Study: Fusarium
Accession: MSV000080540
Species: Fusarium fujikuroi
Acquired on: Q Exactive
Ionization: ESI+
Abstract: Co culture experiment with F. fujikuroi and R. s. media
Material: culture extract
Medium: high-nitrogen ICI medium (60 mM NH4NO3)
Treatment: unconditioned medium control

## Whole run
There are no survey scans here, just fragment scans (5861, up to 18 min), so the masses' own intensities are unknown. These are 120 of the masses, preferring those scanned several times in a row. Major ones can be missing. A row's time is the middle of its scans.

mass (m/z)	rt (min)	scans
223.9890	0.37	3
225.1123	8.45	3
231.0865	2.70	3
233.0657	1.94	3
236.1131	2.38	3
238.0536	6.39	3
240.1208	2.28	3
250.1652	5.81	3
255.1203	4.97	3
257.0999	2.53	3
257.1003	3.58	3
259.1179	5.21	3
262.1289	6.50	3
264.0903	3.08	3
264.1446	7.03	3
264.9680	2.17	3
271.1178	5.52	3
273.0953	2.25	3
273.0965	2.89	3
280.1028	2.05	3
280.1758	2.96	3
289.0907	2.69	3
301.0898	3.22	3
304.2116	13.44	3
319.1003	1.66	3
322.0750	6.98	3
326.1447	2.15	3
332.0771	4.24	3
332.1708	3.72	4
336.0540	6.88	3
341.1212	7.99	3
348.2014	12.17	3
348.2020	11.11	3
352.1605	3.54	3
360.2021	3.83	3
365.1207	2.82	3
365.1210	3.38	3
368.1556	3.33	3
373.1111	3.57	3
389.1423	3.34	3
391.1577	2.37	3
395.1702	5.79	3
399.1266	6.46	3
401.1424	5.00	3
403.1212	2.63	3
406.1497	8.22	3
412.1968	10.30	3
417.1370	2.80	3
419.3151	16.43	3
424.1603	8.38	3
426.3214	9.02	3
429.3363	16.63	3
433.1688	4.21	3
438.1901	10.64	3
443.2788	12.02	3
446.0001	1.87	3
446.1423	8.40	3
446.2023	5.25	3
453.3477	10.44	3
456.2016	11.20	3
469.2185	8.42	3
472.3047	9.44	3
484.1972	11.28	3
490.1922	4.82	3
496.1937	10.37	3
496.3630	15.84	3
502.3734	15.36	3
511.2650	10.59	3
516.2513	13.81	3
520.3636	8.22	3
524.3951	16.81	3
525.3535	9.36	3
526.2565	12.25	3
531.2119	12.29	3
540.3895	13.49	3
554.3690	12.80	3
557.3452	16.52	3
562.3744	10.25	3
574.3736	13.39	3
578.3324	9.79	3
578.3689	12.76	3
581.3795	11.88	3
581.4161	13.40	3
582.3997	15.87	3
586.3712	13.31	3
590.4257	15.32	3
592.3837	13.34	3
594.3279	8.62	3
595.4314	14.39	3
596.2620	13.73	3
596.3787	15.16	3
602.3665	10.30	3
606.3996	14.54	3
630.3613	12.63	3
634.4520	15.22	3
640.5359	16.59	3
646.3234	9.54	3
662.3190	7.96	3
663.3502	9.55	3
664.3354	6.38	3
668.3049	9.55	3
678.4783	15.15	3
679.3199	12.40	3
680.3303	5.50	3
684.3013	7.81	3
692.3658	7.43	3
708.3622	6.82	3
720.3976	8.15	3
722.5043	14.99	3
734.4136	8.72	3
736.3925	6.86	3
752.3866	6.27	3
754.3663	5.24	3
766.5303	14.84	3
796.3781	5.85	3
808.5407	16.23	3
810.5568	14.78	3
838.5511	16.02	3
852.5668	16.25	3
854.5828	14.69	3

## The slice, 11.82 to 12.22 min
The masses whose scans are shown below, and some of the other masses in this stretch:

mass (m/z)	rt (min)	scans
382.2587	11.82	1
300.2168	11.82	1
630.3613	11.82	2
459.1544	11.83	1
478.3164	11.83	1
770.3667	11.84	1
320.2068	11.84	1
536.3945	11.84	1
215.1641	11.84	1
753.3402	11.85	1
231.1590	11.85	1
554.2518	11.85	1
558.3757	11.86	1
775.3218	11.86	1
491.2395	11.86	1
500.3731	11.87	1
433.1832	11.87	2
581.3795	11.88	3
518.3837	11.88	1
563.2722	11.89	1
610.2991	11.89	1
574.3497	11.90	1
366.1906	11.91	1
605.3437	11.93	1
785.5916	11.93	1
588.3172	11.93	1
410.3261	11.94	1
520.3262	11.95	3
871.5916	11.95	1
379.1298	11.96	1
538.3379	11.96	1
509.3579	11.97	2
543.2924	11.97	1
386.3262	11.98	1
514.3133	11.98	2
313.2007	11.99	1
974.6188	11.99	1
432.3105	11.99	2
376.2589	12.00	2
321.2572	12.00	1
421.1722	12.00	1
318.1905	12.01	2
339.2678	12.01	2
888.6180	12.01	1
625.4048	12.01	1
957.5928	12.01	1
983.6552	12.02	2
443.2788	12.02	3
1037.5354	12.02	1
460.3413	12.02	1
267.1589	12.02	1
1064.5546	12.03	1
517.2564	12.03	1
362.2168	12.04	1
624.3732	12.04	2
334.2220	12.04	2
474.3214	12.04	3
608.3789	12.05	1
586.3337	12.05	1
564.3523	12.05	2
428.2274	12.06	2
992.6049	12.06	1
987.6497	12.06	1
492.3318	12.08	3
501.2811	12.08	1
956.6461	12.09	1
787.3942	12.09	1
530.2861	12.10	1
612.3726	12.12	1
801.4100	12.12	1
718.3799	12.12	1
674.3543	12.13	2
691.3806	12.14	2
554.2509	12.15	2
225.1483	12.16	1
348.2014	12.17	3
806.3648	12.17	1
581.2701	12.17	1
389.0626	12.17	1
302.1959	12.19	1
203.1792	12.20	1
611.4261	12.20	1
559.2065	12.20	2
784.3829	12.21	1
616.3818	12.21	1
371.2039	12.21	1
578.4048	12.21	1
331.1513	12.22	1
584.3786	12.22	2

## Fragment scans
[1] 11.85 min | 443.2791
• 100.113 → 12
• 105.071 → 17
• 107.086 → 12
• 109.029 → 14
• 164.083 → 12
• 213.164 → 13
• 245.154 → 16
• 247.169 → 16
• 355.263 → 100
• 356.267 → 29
Ion formula probably C27H39O5+. Confidence 0.54.
Fragment ions: 105.071 C8H9+; 107.086 C8H11+; 109.029 C6H5O2+; 164.083 C10H12O2+•; 213.164 C16H21+; 245.154 C16H21O2+; 247.169 C16H23O2+; 355.263 C24H35O2+ (C3H4O3 lost)
Ranked candidates for C27H42O7 [M+H-2H2O]+: 23% CC(=O)C(=O)OC1CCC2(C)C(C1)CC(O)C1C2CC(O)C2(C)C(C(C)CCC(=O)O)CCC12; 4% COC(=O)CCC(C)C1CCC2C3C(OC=O)CC4CC(O)CCC4(C)C3CC(OC=O)C12C; 73% other

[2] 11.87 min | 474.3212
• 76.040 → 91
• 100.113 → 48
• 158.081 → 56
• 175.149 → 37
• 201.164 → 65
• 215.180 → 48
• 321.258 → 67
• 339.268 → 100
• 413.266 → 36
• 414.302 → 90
Ion formula C28H44NO5+; adduct and structure open. Confidence 0.90.
Fragment ions: 76.040 C2H6NO2+; 100.113 C6H14N+; 158.081 C7H12NO3+; 175.149 C13H19+; 201.164 C15H21+; 215.180 C16H23+; 321.258 C24H33+; 339.268 C24H35O+; 414.302 C26H40NO3+ (C2H4O2 lost)

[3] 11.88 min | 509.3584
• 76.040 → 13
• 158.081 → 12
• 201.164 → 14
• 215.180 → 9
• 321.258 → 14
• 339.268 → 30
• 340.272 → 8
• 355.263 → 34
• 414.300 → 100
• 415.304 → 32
Ion C28H49N2O6+, likely [M+NH4]+ of C28H45NO6; structure open. Confidence 0.96.
Fragment ions: 76.040 C2H6NO2+; 158.081 C7H12NO3+; 201.164 C15H21+; 215.180 C16H23+; 414.300 C26H40NO3+
Ranked candidates for C28H45NO6 [M+NH4]+: 10% CC(=O)OC1CCC2(C)C(C1)CC(O)C1C2CCC2(C)C(C(C)CCC(=O)NCC(=O)O)CCC12 (in silico); 3% CC(=O)OC1CC2CC(O)CCC2(C)C2CCC3(C)C(C(C)CCC(=O)NCC(=O)O)CCC3C12 (in silico); 87% other

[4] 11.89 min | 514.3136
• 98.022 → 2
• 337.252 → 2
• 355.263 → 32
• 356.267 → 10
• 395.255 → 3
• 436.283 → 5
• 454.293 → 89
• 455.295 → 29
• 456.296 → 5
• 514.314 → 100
Elutes with scan 3, and together they fit one molecule, C28H45NO6, as [M+NH4]+ there and [M+Na]+ here. The ion is then C28H45NNaO6+.
Fragment ions: 436.283 C26H39NNaO3+ (C2H6O3 lost); 454.293 C26H41NNaO4+ (C2H4O2 lost); 514.314 precursor

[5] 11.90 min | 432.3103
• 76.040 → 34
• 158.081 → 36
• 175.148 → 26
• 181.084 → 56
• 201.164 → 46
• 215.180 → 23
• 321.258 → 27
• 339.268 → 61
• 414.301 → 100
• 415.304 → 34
[M+H-H2O]+ of C26H43NO5: Glycoursodeoxycholic acid, CC(CCC(=O)NCC(=O)O)C1CCC2C3C(O)CC4CC(O)CCC4(C)C3CCC12C, or an isomer much like it. Confidence 0.94.
Fragment ions: 76.040 C2H6NO2+; 158.081 C7H12NO3+; 175.148 C13H19+; 201.164 C15H21+; 215.180 C16H23+; 321.258 C24H33+; 339.268 C24H35O+ (C2H7NO3 lost); 414.301 C26H40NO3+ (H2O lost)
Ranked candidates for C26H43NO5 [M+H-H2O]+: 45% Glycoursodeoxycholic acid, CC(CCC(=O)NCC(=O)O)C1CCC2C3C(O)CC4CC(O)CCC4(C)C3CCC12C; 6% Glycohyodeoxycholic acid, CC(CCC(=O)NCC(=O)O)C1CCC2C3CC(O)C4CC(O)CCC4(C)C3CCC12C; 3% glycodeoxycholic acid, CC(CCC(=O)NCC(=O)O)C1CCC2C3CCC4CC(O)CCC4(C)C3CC(O)C12C; 46% other

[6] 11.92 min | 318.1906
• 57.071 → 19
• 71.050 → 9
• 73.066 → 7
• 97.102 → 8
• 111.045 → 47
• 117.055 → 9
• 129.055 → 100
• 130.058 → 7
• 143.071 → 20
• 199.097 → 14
Ion C15H28NO6+, likely [M+NH4]+ of C15H24O6; structure open. Confidence 0.99.
Fragment ions: 57.071 C4H9+; 71.050 C4H7O+; 73.066 C4H9O+; 97.102 C7H13+; 111.045 C6H7O2+; 117.055 C5H9O3+; 129.055 C6H9O3+; 199.097 C10H15O4+

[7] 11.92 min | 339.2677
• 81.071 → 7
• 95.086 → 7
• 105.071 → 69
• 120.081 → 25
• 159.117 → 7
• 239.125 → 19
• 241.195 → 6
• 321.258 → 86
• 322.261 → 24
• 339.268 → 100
Formula only (level 4): ion C24H35O+; adduct uncertain.
Fragment ions: 81.071 C6H9+; 95.086 C7H11+; 105.071 C8H9+; 159.117 C12H15+; 241.195 C18H25+ (C6H10O lost); 321.258 C24H33+ (H2O lost); 339.268 precursor

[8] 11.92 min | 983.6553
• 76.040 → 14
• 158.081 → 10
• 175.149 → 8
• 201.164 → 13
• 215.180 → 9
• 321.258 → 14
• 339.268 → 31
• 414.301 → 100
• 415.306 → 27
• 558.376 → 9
Elutes with scan 3, and together they fit one molecule, C28H45NO6, as [M+NH4]+ there and [2M+H]+ here. That would make the ion C56H91N2O12+.
Fragment ions: 76.040 C2H6NO2+; 158.081 C7H12NO3+; 175.149 C13H19+; 201.164 C15H21+; 215.180 C16H23+; 321.258 C24H33+; 339.268 C24H35O+; 414.301 C26H40NO3+

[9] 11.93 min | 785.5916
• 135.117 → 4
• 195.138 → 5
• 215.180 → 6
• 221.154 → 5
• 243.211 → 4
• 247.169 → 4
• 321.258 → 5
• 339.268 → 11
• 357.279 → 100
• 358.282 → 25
Ion formula C48H81O8+; adduct and structure open. Confidence 1.00.
Fragment ions: 195.138 C12H19O2+; 215.180 C16H23+; 221.154 C14H21O2+; 321.258 C24H33+; 339.268 C24H35O+; 357.279 C24H37O2+

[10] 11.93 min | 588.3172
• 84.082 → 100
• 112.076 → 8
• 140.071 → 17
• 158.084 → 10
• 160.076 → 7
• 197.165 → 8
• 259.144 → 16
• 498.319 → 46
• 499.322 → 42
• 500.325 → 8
Ion C33H42N5O5+, likely [M+H]+ of C33H41N5O5; structure open. Confidence 0.94.
Fragment ions: 84.082 C5H10N+; 112.076 C6H10NO+; 140.071 C7H10NO2+; 158.084 C10H10N2+•; 160.076 C10H10NO+; 197.165 C11H21N2O+; 259.144 C15H19N2O2+; 499.322 C32H41N3O2+•

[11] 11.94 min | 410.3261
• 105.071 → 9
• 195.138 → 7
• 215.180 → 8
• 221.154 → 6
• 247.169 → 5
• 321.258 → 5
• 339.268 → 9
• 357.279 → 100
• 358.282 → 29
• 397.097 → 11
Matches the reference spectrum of Deoxycholic acid. Formula C24H40O4, ion [M+NH4]+, structure CC(CCC(=O)O)C1CCC2C3CCC4CC(O)CCC4(C)C3CC(O)C12C. Ambiguous: ChenoDeoxyCholic acid (CC(CCC(=O)O)C1CCC2C3C(O)CC4CC(O)CCC4(C)C3CCC12C) fits too.
Fragment ions: 105.071 C8H9+; 195.138 C12H19O2+; 215.180 C16H23+; 221.154 C14H21O2+; 321.258 C24H33+; 339.268 C24H35O+; 357.279 C24H37O2+ (2 H2O + NH3 lost)

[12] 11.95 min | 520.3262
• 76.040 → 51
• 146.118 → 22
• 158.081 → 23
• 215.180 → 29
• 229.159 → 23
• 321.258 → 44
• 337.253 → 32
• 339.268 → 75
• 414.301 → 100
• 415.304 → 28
Ion C29H46NO7+, likely [M+H]+ of C29H45NO7; structure open. Confidence 0.79.
Fragment ions: 76.040 C2H6NO2+; 146.118 C7H16NO2+; 158.081 C7H12NO3+; 215.180 C16H23+; 229.159 C16H21O+; 321.258 C24H33+; 337.253 C24H33O+; 339.268 C24H35O+; 414.301 C26H40NO3+
Ranked candidates for C29H45NO7 [M+H]+: 10% CC(=O)C(=O)OC1CCC2(C)C(CCC3C2CC(O)C2(C)C(C(C)CCC(=O)NCC(=O)O)CCC32)C1 (in silico); 90% other

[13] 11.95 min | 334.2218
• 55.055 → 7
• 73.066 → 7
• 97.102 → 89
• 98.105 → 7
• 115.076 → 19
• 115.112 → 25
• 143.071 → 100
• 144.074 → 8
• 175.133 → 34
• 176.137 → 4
Ion C16H32NO6+, likely [M+NH4]+ of C16H28O6; structure open. Confidence 0.97.
Fragment ions: 55.055 C4H7+; 73.066 C4H9O+; 97.102 C7H13+; 115.076 C6H11O2+; 115.112 C7H15O+; 175.133 C9H19O3+

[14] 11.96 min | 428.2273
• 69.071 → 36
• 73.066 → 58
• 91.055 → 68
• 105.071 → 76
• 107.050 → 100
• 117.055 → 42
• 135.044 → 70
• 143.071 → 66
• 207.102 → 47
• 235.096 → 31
Ion formula C21H34NO8+; adduct and structure open. Confidence 0.98.
Fragment ions: 69.071 C5H9+; 73.066 C4H9O+; 91.055 C7H7+; 105.071 C8H9+; 107.050 C7H7O+; 117.055 C5H9O3+; 135.044 C8H7O2+; 207.102 C12H15O3+; 235.096 C13H15O4+

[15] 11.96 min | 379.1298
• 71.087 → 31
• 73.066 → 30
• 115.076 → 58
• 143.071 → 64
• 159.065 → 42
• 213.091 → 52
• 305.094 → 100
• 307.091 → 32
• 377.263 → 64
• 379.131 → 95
Fragments with one fitting formula: 115.076 C6H11O2+. No formula scored well. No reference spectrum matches.

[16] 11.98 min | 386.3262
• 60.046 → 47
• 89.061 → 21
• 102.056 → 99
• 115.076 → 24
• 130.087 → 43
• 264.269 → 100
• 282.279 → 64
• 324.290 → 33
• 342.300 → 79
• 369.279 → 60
Ion formula C22H44NO4+; adduct and structure open. Confidence 1.00.
Fragment ions: 60.046 C2H6NO+; 102.056 C4H8NO2+; 115.076 C6H11O2+; 130.087 C6H12NO2+; 264.269 C18H34N+; 282.279 C18H36NO+; 324.290 C20H38NO2+ (C2H6O2 lost); 342.300 C20H40NO3+ (C2H4O lost)

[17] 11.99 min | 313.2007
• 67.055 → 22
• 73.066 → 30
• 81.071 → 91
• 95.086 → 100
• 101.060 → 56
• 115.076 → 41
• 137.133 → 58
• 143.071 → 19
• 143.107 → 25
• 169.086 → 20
Ion C17H29O5+, likely [M+H]+ of C17H28O5; structure open. Confidence 0.72.
Fragment ions: 67.055 C5H7+; 73.066 C4H9O+; 81.071 C6H9+; 95.086 C7H11+; 101.060 C5H9O2+; 115.076 C6H11O2+; 137.133 C10H17+; 143.107 C8H15O2+; 169.086 C9H13O3+

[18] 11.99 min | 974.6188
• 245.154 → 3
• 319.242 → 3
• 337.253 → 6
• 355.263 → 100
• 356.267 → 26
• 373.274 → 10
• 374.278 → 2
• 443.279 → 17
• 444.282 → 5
Ion formula probably C54H88NO14+. Another ion of the same compound would help confirm this. Confidence 0.72.
Fragment ions: 337.253 C24H33O+; 355.263 C24H35O2+; 373.274 C24H37O3+; 443.279 C27H39O5+

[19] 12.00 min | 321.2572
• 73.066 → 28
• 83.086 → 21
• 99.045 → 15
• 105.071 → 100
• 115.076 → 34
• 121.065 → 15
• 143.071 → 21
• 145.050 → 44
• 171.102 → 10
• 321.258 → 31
Ion formula probably C24H33+. Another ion of the same compound would help confirm this. Much of the strong signal is not assigned to this ion.

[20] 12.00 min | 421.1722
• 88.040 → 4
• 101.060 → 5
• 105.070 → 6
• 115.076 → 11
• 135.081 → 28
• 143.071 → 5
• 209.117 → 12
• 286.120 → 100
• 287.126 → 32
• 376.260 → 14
Fragments with one fitting formula: 135.081 C9H11O+, 115.076 C6H11O2+, 105.070 C8H9+, 101.060 C5H9O2+. No formula scored well. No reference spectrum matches.

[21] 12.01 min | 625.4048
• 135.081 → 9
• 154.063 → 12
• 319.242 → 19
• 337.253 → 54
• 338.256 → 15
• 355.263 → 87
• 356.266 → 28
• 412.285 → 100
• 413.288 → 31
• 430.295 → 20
Ion C33H57N2O9+, likely [M+NH4]+ of C33H53NO9; structure open. Confidence 0.81.
Fragment ions: 135.081 C9H11O+; 154.063 C8H10O3+•; 319.242 C24H31+; 337.253 C24H33O+; 355.263 C24H35O2+; 412.285 C23H40O6+•; 430.295 C26H40NO4+
Ranked candidates for C33H53NO9 [M+NH4]+: 21% CC(CCC(=O)NCC(=O)O)C1CCC2C3C(O)CC4CC(OC(=O)CCCCCC(=O)O)CCC4(C)C3CC(O)C12C (in silico); 79% other

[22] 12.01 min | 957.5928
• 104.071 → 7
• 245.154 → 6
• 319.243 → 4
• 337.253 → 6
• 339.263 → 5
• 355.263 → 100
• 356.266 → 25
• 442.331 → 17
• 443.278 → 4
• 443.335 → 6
Ion C54H85O14+, likely [2M+H]+ of C27H42O7; structure open. Another ion of the same compound would help confirm this. Confidence 0.72.
Fragment ions: 245.154 C16H21O2+; 337.253 C24H33O+; 355.263 C24H35O2+

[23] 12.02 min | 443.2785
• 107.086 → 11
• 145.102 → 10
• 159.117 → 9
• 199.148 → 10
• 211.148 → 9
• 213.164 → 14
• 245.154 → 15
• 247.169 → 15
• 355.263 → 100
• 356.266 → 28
Comes out with scan 22, and the two masses fit one molecule, C27H42O7, as [2M+H]+ there and [M+H-2H2O]+ here. That would make the ion C27H39O5+.
Fragment ions: 107.086 C8H11+; 145.102 C11H13+; 159.117 C12H15+; 199.148 C15H19+; 211.148 C16H19+; 213.164 C16H21+; 245.154 C16H21O2+; 247.169 C16H23O2+; 355.263 C24H35O2+ (C3H4O3 lost)

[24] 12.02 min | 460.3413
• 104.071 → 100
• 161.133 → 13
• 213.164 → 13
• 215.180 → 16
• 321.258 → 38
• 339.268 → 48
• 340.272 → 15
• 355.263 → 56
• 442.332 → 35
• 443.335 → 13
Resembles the [M+H-H2O]+ spectrum of Ser-DCA (CC(CCC(=O)NC(CO)C(=O)O)C1CCC2C3CCC4CC(O)CCC4(C)C3CC(O)C12C, m/z 462.3214); the precursor differs by +CH2 -O. That gives C28H46NO4+. The link is tentative.
Fragment ions: 104.071 C4H10NO2+; 161.133 C12H17+; 213.164 C16H21+; 215.180 C16H23+; 339.268 C24H35O+; 442.332 C28H44NO3+ (H2O lost)

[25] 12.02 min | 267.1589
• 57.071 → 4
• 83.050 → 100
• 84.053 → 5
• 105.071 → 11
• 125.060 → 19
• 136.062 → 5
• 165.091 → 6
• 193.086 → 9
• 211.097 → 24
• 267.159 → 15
Ion C15H23O4+, likely [M+H]+ of C15H22O4; structure open. Confidence 0.90. Likely class: Prenol lipids.
Fragment ions: 57.071 C4H9+; 83.050 C5H7O+; 105.071 C8H9+; 125.060 C7H9O2+; 165.091 C10H13O2+; 193.086 C11H13O3+ (C4H10O lost); 211.097 C11H15O4+ (C4H8 lost); 267.159 precursor

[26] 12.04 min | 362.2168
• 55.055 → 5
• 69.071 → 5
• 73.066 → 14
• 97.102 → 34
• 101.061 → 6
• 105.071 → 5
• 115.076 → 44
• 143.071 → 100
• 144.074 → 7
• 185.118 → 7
Ion C17H32NO7+, likely [M+NH4]+ of C17H28O7; structure open. Confidence 0.94.
Fragment ions: 69.071 C5H9+; 73.066 C4H9O+; 97.102 C7H13+; 101.061 C5H9O2+; 105.071 C8H9+; 115.076 C6H11O2+; 185.118 C10H17O3+

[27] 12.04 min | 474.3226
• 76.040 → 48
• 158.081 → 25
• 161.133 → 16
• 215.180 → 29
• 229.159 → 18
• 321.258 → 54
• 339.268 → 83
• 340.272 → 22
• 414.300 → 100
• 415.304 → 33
Ion formula C28H44NO5+; adduct and structure open. Confidence 0.90. Likely class: Steroids and steroid derivatives.
Fragment ions: 76.040 C2H6NO2+; 158.081 C7H12NO3+; 161.133 C12H17+; 215.180 C16H23+; 229.159 C16H21O+; 321.258 C24H33+; 339.268 C24H35O+; 414.300 C26H40NO3+ (C2H4O2 lost)

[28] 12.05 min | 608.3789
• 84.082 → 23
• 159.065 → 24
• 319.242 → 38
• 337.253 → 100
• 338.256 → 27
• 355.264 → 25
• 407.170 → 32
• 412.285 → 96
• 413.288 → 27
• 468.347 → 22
Ion C33H54NO9+, likely [M+H]+ of C33H53NO9; structure open. Confidence 0.78.
Fragment ions: 84.082 C5H10N+; 159.065 C7H11O4+; 319.242 C24H31+; 337.253 C24H33O+; 355.264 C24H35O2+; 407.170 C21H27O8+; 412.285 C26H38NO3+; 468.347 C30H46NO3+
Ranked candidates for C33H53NO9 [M+H]+: 12% CC(CCC(=O)NCC(=O)O)C1CCC2C3C(O)CC4CC(OC(=O)CCCCCC(=O)O)CCC4(C)C3CC(O)C12C (in silico); 3% CC(CCC(=O)NCC(=O)O)C1CCC2C3C(O)CC4CC(O)CCC4(C)C3CC(OC(=O)CCCCCC(=O)O)C12C (in silico); 85% other

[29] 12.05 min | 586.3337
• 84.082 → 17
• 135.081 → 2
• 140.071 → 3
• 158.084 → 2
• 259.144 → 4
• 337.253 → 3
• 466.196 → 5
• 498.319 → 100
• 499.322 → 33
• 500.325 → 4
Ion formula probably C31H49NNaO8+. Another ion of the same compound would help confirm this. Confidence 0.79.
Fragment ions: 84.082 C5H10N+; 498.319 C28H45NNaO5+ (C3H4O3 lost)

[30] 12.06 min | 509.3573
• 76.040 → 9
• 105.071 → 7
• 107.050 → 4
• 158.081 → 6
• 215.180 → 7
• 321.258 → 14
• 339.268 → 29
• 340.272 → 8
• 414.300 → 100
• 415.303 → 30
Ion C28H49N2O6+, likely [M+NH4]+ of C28H45NO6; structure open. Confidence 0.96.
Fragment ions: 76.040 C2H6NO2+; 105.071 C8H9+; 158.081 C7H12NO3+; 215.180 C16H23+; 414.300 C26H40NO3+
Ranked candidates for C28H45NO6 [M+NH4]+: 10% CC(=O)OC1CCC2(C)C(C1)CC(O)C1C2CCC2(C)C(C(C)CCC(=O)NCC(=O)O)CCC12 (in silico); 3% CC(=O)OC1CC2CC(O)CCC2(C)C2CCC3(C)C(C(C)CCC(=O)NCC(=O)O)CCC3C12 (in silico); 87% other

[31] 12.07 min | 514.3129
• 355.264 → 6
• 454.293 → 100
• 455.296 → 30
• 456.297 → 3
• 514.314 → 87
Appears at about the same time as scan 3, and together they fit one molecule, C28H45NO6, as [M+NH4]+ there and [M+Na]+ here. So this ion is probably C28H45NNaO6+.
Fragment ions: 355.264 C24H35O2+; 454.293 C26H41NNaO4+ (C2H4O2 lost); 514.314 precursor

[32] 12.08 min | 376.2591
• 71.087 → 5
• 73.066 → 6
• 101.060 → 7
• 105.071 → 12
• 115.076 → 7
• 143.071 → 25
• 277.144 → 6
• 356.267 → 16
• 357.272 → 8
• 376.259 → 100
Ion C21H34N3O3+, likely [M+H]+ of C21H33N3O3; structure open. Confidence 0.87.
Fragment ions: 71.087 C5H11+; 73.066 C4H9O+; 101.060 C5H9O2+; 105.071 C8H9+; 115.076 C6H11O2+; 277.144 C14H19N3O3+•; 376.259 precursor
Ranked candidates for C21H33N3O3 [M+H]+: 33% CC(C)(C)C(=O)Nc1cc(NC(=O)C(C)(C)C)cc(NC(=O)C(C)(C)C)c1; 67% other

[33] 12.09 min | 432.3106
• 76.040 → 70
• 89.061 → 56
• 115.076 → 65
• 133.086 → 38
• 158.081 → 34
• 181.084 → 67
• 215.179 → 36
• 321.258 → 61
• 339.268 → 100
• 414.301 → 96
Likely glycodeoxycholic acid, CC(CCC(=O)NCC(=O)O)C1CCC2C3CCC4CC(O)CCC4(C)C3CC(O)C12C or a close isomer (C26H43NO5, [M+H-H2O]+). Confidence 0.86. Likely class: Steroids and steroid derivatives.
Fragment ions: 76.040 C2H6NO2+; 115.076 C6H11O2+; 158.081 C7H12NO3+; 215.179 C16H23+; 321.258 C24H33+; 339.268 C24H35O+ (C2H7NO3 lost); 414.301 C26H40NO3+ (H2O lost)
Ranked candidates for C26H43NO5 [M+H-H2O]+: 29% glycodeoxycholic acid, CC(CCC(=O)NCC(=O)O)C1CCC2C3CCC4CC(O)CCC4(C)C3CC(O)C12C; 7% Glycoursodeoxycholic acid, CC(CCC(=O)NCC(=O)O)C1CCC2C3C(O)CC4CC(O)CCC4(C)C3CCC12C; 64% other

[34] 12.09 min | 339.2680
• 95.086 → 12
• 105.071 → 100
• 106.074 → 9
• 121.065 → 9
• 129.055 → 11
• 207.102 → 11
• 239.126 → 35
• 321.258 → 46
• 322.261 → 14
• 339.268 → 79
Ion formula probably C24H35O+. May be an in-source fragment. Confidence 0.88.
Fragment ions: 95.086 C7H11+; 105.071 C8H9+; 121.065 C8H9O+; 321.258 C24H33+ (H2O lost); 339.268 precursor

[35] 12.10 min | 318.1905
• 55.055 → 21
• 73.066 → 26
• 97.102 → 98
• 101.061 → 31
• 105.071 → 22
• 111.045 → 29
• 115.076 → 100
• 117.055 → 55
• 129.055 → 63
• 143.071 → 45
Ion formula probably C15H28NO6+. Confidence 0.86.
Fragment ions: 55.055 C4H7+; 73.066 C4H9O+; 97.102 C7H13+; 101.061 C5H9O2+; 105.071 C8H9+; 111.045 C6H7O2+; 115.076 C6H11O2+; 117.055 C5H9O3+; 129.055 C6H9O3+

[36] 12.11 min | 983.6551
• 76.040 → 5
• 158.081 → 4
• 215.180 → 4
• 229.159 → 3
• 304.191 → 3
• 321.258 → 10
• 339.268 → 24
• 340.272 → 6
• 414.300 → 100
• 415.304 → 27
This mass peaks at the same time as that of scan 3, and together they fit one molecule, C28H45NO6, as [M+NH4]+ there and [2M+H]+ here. That would make the ion C56H91N2O12+.
Fragment ions: 76.040 C2H6NO2+; 215.180 C16H23+; 321.258 C24H33+; 339.268 C24H35O+; 414.300 C26H40NO3+

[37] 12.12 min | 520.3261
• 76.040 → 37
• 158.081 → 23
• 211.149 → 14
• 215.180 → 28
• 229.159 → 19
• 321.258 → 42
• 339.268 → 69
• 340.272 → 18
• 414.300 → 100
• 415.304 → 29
Ion C29H46NO7+, likely [M+H]+ of C29H45NO7; structure open. Confidence 0.81.
Fragment ions: 76.040 C2H6NO2+; 158.081 C7H12NO3+; 211.149 C16H19+; 215.180 C16H23+; 229.159 C16H21O+; 321.258 C24H33+; 339.268 C24H35O+; 414.300 C26H40NO3+
Ranked candidates for C29H45NO7 [M+H]+: 10% CC(=O)C(=O)OC1CCC2(C)C(CCC3C2CC(O)C2(C)C(C(C)CCC(=O)NCC(=O)O)CCC32)C1 (in silico); 90% other

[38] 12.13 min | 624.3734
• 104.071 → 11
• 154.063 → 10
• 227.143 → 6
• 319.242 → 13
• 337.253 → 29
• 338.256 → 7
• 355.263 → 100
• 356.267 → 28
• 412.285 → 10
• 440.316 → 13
Ion formula probably C33H54NO10+. Confidence 0.54.
Fragment ions: 104.071 C4H10NO2+; 227.143 C16H19O+; 319.242 C24H31+; 337.253 C24H33O+; 355.263 C24H35O2+; 412.285 C26H38NO3+; 440.316 C28H42NO3+

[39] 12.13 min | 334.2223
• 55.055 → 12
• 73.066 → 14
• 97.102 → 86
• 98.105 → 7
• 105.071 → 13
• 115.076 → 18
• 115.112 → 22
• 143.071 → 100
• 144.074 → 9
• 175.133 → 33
Ion C16H32NO6+, likely [M+NH4]+ of C16H28O6; structure open. Confidence 0.97.
Fragment ions: 55.055 C4H7+; 73.066 C4H9O+; 97.102 C7H13+; 105.071 C8H9+; 115.076 C6H11O2+; 115.112 C7H15O+; 175.133 C9H19O3+

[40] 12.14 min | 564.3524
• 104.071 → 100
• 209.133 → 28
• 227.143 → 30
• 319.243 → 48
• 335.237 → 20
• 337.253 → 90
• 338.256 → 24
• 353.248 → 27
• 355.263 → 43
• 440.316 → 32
Ion C31H50NO8+, likely [M+H]+ of C31H49NO8; structure open. Confidence 0.77.
Fragment ions: 104.071 C4H10NO2+; 209.133 C16H17+; 227.143 C16H19O+; 337.253 C24H33O+; 353.248 C24H33O2+; 355.263 C24H35O2+; 440.316 C28H42NO3+
Ranked candidates for C31H49NO8 [M+H]+: 12% CC(=O)CCC(=O)OC1CCC2(C)C(C1)CC(O)C1C2CC(O)C2(C)C(C(C)CCC(=O)NCC(=O)O)CCC12 (in silico); 3% CC(=O)CCC(=O)OC1CC2C(C(O)CC3CC(O)CCC32C)C2CCC(C(C)CCC(=O)NCC(=O)O)C12C (in silico); 85% other

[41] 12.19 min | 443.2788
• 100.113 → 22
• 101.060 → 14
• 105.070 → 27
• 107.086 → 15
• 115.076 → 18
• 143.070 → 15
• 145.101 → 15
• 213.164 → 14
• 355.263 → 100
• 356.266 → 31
Elutes with scan 22, and together they fit one molecule, C27H42O7, as [2M+H]+ there and [M+H-2H2O]+ here. So this ion is probably C27H39O5+.
Fragment ions: 101.060 C5H9O2+; 105.070 C8H9+; 107.086 C8H11+; 115.076 C6H11O2+; 145.101 C11H13+; 213.164 C16H21+; 355.263 C24H35O2+ (C3H4O3 lost)
Ranked candidates for C27H42O7 [M+H-2H2O]+: 23% CC(=O)C(=O)OC1CCC2(C)C(C1)CC(O)C1C2CC(O)C2(C)C(C(C)CCC(=O)O)CCC12; 4% COC(=O)CCC(C)C1CCC2C3C(OC=O)CC4CC(O)CCC4(C)C3CC(OC=O)C12C; 73% other

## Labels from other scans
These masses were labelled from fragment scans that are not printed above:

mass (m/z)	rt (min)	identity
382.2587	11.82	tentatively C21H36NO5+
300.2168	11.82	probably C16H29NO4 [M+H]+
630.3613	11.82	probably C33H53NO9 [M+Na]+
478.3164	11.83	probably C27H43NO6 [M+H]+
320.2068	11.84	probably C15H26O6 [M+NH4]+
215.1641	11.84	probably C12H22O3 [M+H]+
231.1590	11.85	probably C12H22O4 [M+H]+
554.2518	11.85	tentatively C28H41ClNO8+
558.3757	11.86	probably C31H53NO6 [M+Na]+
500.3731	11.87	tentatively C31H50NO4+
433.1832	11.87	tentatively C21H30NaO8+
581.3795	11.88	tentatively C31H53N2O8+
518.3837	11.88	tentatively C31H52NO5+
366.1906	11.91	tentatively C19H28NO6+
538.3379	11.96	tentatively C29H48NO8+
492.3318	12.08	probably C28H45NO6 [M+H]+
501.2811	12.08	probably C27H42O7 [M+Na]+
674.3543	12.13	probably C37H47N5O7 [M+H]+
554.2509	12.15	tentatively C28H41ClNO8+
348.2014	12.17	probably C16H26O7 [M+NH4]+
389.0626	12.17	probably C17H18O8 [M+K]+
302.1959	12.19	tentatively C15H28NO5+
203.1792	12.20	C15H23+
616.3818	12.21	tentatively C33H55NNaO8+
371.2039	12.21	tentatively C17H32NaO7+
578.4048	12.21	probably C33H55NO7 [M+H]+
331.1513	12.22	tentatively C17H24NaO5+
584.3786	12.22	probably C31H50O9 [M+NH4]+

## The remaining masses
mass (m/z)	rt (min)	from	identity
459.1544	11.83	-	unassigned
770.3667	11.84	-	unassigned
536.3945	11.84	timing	probably [M+H]+ of the molecule that gives 558.3757 (C31H53NO6)
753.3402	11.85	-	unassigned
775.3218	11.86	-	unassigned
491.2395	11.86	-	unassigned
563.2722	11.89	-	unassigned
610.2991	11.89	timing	probably [M+Na]+ of the molecule that gives 588.3172 (C33H41N5O5)
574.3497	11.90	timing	probably [M+K]+ of the molecule that gives 558.3757 (C31H53NO6)
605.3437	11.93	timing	probably [M+NH4]+ of the molecule that gives 588.3172 (C33H41N5O5)
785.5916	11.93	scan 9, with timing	probably [2M+H]+ of the molecule that gives 410.3261 (putatively Deoxycholic acid or an isomer)
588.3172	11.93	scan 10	probably C33H41N5O5 [M+H]+
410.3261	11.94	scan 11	putatively Deoxycholic acid or an isomer, C24H40O4 [M+NH4]+
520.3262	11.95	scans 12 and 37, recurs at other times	probably C29H45NO7 [M+H]+ (perhaps background, or a peak's tail)
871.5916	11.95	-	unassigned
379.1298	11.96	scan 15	unassigned
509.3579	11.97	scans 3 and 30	probably C28H45NO6 [M+NH4]+
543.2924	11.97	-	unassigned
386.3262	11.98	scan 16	C22H44NO4+
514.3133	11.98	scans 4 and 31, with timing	probably [M+Na]+ of the molecule that gives 509.3579 (C28H45NO6)
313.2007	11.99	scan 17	probably C17H28O5 [M+H]+
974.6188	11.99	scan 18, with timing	probably [2M+NH4]+ of the molecule that gives 957.5928 (C27H42O7)
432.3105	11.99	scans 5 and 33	Glycoursodeoxycholic acid or an isomer, C26H43NO5 [M+H-H2O]+
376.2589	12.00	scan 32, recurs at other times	probably C21H33N3O3 [M+H]+ (perhaps background, or a peak's tail)
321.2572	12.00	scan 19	tentatively C24H33+ (the spectrum may be mixed)
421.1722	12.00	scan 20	unassigned
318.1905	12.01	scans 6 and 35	probably C15H24O6 [M+NH4]+
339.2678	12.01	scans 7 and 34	C24H35O+
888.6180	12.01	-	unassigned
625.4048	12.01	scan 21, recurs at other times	probably C33H53NO9 [M+NH4]+ (perhaps background, or a peak's tail)
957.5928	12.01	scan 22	probably C27H42O7 [2M+H]+
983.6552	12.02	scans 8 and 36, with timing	probably [2M+H]+ of the molecule that gives 509.3579 (C28H45NO6)
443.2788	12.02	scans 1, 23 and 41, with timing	probably [M+H-2H2O]+ of the molecule that gives 957.5928 (C27H42O7)
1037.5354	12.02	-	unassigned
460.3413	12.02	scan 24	C28H46NO4+
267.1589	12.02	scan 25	probably C15H22O4 [M+H]+
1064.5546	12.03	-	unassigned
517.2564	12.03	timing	probably [M+K]+ of the molecule that gives 501.2811 (C27H42O7)
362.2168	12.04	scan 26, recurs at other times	probably C17H28O7 [M+NH4]+ (perhaps background, or a peak's tail)
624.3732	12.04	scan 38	tentatively C33H54NO10+
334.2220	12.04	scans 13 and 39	probably C16H28O6 [M+NH4]+
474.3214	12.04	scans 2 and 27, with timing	probably [M+H-H2O]+ of the molecule that gives 492.3318 (C28H45NO6)
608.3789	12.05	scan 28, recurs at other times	probably C33H53NO9 [M+H]+ (perhaps background, or a peak's tail)
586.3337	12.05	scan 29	tentatively C31H49NNaO8+
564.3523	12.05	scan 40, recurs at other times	probably C31H49NO8 [M+H]+ (perhaps background, or a peak's tail)
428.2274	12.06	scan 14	C21H34NO8+
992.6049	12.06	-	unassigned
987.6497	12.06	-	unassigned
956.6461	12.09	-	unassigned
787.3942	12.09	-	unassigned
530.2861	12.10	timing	probably [M+K]+ of the molecule that gives 492.3318 (C28H45NO6)
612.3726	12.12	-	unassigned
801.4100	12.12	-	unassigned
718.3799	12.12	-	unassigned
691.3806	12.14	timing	probably [M+NH4]+ of the molecule that gives 674.3543 (C37H47N5O7)
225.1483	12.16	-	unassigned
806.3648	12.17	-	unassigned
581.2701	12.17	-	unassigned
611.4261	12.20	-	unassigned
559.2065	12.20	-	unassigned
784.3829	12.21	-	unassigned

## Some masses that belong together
- At 11.86 min, 3 masses probably come from one molecule, C31H53NO6: 558.3757 [M+Na]+, 536.3945 [M+H]+ and 574.3497 [M+K]+.
- At 11.93 min, 3 masses probably come from one molecule, C33H41N5O5: 588.3172 [M+H]+, 610.2991 [M+Na]+ and 605.3437 [M+NH4]+.
- At 11.94 min, 2 masses probably come from one molecule, putatively Deoxycholic acid or an isomer (C24H40O4): 410.3261 [M+NH4]+ and 785.5916 [2M+H]+.
- At 11.97 min, 3 masses probably come from one molecule, C28H45NO6: 509.3579 [M+NH4]+, 514.3133 [M+Na]+ and 983.6552 [2M+H]+.
- At 12.01 min, 3 masses probably come from one molecule, C27H42O7: 957.5928 [2M+H]+, 443.2788 [M+H-2H2O]+ and 974.6188 [2M+NH4]+.
- At 12.08 min, 3 masses probably come from one molecule, C28H45NO6: 492.3318 [M+H]+, 530.2861 [M+K]+ and 474.3214 [M+H-H2O]+.
- At 12.08 min, 2 masses probably come from one molecule, C27H42O7: 501.2811 [M+Na]+ and 517.2564 [M+K]+.
- At 12.13 min, 2 masses probably come from one molecule, C37H47N5O7: 674.3543 [M+H]+ and 691.3806 [M+NH4]+.